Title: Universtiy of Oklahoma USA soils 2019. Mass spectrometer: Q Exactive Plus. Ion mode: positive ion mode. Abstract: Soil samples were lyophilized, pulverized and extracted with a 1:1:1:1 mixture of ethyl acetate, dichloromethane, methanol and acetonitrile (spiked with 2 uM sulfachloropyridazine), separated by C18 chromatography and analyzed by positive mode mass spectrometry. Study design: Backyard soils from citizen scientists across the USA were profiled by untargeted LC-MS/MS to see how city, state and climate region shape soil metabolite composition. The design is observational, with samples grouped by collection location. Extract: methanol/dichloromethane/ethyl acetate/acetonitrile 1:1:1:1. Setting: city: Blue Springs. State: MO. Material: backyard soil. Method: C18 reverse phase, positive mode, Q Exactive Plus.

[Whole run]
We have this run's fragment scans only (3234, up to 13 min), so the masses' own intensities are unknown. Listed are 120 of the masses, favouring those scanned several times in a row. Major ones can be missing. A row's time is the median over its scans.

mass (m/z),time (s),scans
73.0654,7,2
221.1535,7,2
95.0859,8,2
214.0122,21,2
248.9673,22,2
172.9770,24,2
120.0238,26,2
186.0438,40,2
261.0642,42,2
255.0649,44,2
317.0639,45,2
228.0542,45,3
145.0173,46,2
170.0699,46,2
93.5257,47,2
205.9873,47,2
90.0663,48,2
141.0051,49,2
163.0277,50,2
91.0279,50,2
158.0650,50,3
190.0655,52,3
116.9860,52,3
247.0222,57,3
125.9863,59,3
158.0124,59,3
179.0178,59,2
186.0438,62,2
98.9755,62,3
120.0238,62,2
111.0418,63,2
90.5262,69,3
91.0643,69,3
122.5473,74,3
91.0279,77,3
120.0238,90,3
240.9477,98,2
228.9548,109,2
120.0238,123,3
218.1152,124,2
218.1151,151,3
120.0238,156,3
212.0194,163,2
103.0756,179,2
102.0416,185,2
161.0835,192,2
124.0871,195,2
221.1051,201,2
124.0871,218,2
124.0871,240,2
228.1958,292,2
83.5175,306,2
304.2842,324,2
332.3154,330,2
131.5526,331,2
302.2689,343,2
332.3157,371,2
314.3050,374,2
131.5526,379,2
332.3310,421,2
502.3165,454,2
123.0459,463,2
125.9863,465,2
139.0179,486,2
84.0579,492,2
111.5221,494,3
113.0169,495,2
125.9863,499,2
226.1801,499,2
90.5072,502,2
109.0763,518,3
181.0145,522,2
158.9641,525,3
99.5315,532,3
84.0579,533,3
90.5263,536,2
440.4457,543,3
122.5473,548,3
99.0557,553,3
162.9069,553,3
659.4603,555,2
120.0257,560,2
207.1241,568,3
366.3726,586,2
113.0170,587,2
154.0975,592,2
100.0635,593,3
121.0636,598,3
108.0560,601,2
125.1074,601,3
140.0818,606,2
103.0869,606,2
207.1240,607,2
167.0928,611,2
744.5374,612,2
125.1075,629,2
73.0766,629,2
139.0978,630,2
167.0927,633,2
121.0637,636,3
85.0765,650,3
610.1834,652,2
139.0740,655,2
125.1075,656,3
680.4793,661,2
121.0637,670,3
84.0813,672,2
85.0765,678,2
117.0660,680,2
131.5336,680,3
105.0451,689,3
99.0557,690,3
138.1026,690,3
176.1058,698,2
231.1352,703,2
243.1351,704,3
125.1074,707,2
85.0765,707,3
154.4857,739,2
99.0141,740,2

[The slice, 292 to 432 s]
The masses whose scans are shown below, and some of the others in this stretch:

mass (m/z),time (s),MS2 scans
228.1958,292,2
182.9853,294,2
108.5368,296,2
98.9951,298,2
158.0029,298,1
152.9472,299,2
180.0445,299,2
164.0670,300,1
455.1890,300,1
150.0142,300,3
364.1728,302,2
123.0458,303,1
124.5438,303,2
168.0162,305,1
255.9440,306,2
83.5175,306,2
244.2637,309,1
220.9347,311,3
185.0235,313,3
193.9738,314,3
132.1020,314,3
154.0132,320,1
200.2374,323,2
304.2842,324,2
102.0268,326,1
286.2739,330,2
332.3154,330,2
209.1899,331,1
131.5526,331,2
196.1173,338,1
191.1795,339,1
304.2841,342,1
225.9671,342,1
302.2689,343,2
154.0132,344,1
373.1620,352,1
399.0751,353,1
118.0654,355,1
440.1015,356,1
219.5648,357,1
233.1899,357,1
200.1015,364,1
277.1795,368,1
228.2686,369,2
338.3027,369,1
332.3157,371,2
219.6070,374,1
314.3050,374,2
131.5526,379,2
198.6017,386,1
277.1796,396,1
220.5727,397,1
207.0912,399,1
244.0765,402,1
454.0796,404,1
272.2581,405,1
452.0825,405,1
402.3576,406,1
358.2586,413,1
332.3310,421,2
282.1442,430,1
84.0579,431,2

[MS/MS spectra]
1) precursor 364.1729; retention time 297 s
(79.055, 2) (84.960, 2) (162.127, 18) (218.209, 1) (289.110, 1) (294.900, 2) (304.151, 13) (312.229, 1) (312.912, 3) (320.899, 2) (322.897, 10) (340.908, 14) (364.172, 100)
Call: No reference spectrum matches. No formula scored well. Neutral losses: C2H4O2 to 304.151. Small ions: 162.127 C11H16N+, 79.055 C6H7+.

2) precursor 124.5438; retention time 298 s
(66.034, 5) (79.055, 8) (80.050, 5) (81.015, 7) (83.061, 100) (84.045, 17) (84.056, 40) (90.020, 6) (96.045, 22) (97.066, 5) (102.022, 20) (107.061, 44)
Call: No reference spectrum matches. No formula scored well.

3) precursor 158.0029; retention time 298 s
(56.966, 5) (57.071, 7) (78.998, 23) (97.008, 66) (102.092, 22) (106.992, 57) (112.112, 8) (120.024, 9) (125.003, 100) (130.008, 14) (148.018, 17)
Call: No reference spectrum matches. No formula scored well. Neutral losses: CO to 130.008.

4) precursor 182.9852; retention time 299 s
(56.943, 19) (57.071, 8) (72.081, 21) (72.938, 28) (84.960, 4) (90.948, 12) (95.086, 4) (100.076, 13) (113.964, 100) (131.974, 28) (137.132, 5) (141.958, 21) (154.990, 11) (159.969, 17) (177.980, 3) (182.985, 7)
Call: Reads as inorganic or metal-containing ion. Estimated probability 0.80.

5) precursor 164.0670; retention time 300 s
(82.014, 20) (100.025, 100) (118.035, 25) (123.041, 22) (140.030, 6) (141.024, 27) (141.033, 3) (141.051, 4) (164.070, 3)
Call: Probably not a sample metabolite as such: magnesium adduct ion, MgC6H10N3O+. Estimated probability 0.56.

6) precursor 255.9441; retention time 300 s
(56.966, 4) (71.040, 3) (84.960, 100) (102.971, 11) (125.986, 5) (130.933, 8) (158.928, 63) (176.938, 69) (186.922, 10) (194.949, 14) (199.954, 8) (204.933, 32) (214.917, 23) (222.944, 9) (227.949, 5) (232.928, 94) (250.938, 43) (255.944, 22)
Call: Reads as inorganic or metal-containing ion. Estimated probability 0.80.

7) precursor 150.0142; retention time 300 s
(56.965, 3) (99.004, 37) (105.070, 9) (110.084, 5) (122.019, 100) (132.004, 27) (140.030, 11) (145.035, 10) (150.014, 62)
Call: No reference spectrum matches. No formula scored well. Neutral losses: H2O to 132.004, CO to 122.019.

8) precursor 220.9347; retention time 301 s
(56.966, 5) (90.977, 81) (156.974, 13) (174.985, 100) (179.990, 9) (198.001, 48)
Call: Reads as inorganic or metal-containing ion. Estimated probability 0.80.

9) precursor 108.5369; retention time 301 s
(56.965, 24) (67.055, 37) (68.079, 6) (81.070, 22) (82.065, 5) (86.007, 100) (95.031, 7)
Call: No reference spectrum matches. No formula scored well.

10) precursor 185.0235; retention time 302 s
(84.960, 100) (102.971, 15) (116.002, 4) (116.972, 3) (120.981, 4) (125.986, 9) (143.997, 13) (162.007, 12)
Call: Probably not a sample metabolite as such: calcium adduct ion, CaC5H9N2O3+. Estimated probability 0.93.

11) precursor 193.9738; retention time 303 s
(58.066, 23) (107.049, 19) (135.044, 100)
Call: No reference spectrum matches. No formula scored well.

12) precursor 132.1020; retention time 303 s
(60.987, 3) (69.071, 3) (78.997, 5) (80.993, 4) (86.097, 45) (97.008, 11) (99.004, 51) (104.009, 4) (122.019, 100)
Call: Ion formula C6H14NO2+; adduct and structure open. Much of the strong signal is not assigned to this ion.

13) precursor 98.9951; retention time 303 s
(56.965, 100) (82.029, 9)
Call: Reads as inorganic or metal-containing ion. This scan alone may not settle the call. Estimated probability 0.78.

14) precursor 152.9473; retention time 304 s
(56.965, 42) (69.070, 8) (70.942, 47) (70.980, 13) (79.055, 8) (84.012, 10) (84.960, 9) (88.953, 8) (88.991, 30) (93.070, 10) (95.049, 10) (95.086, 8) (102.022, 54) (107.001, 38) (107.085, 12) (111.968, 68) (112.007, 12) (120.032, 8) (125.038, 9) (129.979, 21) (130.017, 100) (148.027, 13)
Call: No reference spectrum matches. No formula scored well.

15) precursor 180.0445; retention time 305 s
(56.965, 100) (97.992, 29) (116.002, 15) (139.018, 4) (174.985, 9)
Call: Probably not a sample metabolite as such: calcium adduct ion, CaC6H10N3O+. Estimated probability 0.59.

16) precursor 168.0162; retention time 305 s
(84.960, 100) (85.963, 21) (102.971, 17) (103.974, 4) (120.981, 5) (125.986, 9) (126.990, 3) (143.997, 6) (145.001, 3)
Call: Reads as inorganic or metal-containing ion. Estimated probability 0.80.

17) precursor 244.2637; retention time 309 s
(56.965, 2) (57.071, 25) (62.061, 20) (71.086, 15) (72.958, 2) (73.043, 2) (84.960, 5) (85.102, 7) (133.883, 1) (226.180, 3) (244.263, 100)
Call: Likely formula C15H33NO ([M+H]+, ion C15H34NO+). Estimated probability 0.98.
Peak assignments:
- 244.263 C15H34NO+ precursor
- 85.102 C6H13+
- 71.086 C5H11+
- 62.061 C2H8NO+
- 57.071 C4H9+

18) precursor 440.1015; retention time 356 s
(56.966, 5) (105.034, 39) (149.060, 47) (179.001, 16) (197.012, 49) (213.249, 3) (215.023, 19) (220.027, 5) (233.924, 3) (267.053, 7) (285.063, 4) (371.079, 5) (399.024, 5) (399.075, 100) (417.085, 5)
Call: Formula only (level 4): ion C19H22NO9S+; adduct uncertain.
Peak assignments:
- 399.075 C17H19O9S+
- 285.063 C9H17O8S+
- 267.053 C9H15O7S+
- 220.027 C7H10NO5S+
- 215.023 C5H11O7S+
- 197.012 C5H9O6S+
- 179.001 C5H7O5S+
- 149.060 C9H9O2+
- 105.034 C7H5O+

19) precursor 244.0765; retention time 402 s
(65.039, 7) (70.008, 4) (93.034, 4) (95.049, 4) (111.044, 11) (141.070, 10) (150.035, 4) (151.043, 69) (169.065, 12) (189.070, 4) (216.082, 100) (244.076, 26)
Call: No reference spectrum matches. Ranked ion formulas (unconfirmed): C17H10NO+, score 0.59. If right, neutral C17H9NO, [M+H]+. If C17H10NO+: assigned product ions: 216.082 C16H10N+, 189.070 C15H9+. Neutral losses: CO to 216.082.

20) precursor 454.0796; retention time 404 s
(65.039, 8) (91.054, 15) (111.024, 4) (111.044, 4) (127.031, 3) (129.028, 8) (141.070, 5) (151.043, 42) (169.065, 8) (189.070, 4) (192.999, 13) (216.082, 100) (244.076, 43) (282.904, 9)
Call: Best ion formula, uncertain: C22H21Cl2FNO4+. The selected precursor is its M+2 isotope peak. Estimated probability 0.60.

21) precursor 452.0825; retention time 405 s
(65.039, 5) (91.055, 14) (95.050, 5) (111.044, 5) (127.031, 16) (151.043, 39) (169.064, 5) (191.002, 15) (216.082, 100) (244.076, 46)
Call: [M+H]+ of C22H20Cl2FNO4; best candidate, uncertain: CC1(C)C(C=C(Cl)Cl)C1C(=O)OC(C(N)=O)c1ccc(F)c(Oc2ccccc2)c1. Estimated probability 0.66.
Candidates for C22H20Cl2FNO4 [M+H]+, with the chance of each:
- CC1(C)C(C=C(Cl)Cl)C1C(=O)OC(C(N)=O)c1ccc(F)c(Oc2ccccc2)c1, p=0.66
- something else, p=0.34
Peak assignments:
- 169.064 C12H9O+
- 127.031 C7H8Cl+
- 111.044 C6H7O2+

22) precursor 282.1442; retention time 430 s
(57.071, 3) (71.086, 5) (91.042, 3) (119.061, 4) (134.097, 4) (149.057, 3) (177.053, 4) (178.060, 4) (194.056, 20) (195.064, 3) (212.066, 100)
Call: [M+H]+ of Pendimethalin (C13H19N3O4); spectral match. C(C)C(CC)Nc1c([N+](=O)[O-])cc(C)c(C)c1[N+](=O)[O-].
Peak assignments:
- 212.066 C8H10N3O4+ (piece *Nc1c([N+](=O)[O-])cc(C)c(C)c1[N+](=O)[O-])
- 194.056 C8H8N3O3+
- 119.061 C7H7N2+
- 71.086 C5H11+ (piece *C(CC)CC)

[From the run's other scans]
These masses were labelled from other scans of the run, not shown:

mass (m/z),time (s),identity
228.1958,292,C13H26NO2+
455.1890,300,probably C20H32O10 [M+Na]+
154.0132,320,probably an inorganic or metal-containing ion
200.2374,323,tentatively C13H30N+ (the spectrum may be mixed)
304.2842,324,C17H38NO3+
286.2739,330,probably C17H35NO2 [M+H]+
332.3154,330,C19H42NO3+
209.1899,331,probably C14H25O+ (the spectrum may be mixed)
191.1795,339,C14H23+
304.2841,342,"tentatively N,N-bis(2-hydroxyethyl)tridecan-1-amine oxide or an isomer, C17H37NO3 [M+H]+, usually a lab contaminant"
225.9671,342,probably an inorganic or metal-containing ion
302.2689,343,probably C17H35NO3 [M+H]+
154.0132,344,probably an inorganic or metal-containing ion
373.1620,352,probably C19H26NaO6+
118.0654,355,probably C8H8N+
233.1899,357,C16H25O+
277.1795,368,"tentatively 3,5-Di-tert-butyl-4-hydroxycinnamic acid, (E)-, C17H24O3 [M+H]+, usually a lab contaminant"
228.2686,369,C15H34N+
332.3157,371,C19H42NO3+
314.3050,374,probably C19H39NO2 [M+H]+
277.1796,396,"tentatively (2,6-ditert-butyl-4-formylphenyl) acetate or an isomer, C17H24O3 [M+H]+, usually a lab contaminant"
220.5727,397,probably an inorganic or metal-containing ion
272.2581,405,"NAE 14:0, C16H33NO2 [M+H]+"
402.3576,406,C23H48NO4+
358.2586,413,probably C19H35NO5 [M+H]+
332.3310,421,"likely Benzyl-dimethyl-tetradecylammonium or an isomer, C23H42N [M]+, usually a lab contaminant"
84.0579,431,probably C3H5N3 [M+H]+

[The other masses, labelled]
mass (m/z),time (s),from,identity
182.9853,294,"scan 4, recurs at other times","probably an inorganic or metal-containing ion (perhaps background, or a peak's tail)"
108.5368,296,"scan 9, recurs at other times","unlabelled (perhaps background, or a peak's tail)"
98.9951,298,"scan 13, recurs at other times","probably an inorganic or metal-containing ion (perhaps background, or a peak's tail)"
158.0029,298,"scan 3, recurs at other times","unlabelled (perhaps background, or a peak's tail)"
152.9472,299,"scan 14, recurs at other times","unlabelled (perhaps background, or a peak's tail)"
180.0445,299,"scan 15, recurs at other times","probably a calcium adduct ion (perhaps background, or a peak's tail)"
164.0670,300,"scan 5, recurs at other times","probably a magnesium adduct ion (perhaps background, or a peak's tail)"
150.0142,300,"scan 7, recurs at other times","unlabelled (perhaps background, or a peak's tail)"
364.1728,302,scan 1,unlabelled
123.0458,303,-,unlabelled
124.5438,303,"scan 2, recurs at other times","unlabelled (perhaps background, or a peak's tail)"
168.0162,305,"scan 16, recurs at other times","probably an inorganic or metal-containing ion (perhaps background, or a peak's tail)"
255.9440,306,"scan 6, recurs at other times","probably an inorganic or metal-containing ion (perhaps background, or a peak's tail)"
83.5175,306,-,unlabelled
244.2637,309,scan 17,probably C15H33NO [M+H]+
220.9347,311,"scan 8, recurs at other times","probably an inorganic or metal-containing ion (perhaps background, or a peak's tail)"
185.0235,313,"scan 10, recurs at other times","probably a calcium adduct ion (perhaps background, or a peak's tail)"
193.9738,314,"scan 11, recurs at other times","unlabelled (perhaps background, or a peak's tail)"
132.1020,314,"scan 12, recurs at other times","probably C6H14NO2+ (the spectrum may be mixed) (perhaps background, or a peak's tail)"
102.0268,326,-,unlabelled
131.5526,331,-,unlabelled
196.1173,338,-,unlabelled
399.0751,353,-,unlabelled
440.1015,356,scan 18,C19H22NO9S+
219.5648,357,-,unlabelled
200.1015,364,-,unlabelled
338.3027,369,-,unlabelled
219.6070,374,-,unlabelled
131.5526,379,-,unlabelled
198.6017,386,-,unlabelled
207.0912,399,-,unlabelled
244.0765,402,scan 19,unlabelled
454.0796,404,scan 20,perhaps an isotope peak of C22H21Cl2FNO4+
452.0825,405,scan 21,"tentatively CC1(C)C(C=C(Cl)Cl)C1C(=O)OC(C(N)=O)c1ccc(F)c(Oc2ccccc2)c1, C22H20Cl2FNO4 [M+H]+"
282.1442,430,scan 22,"putatively Pendimethalin, C13H19N3O4 [M+H]+"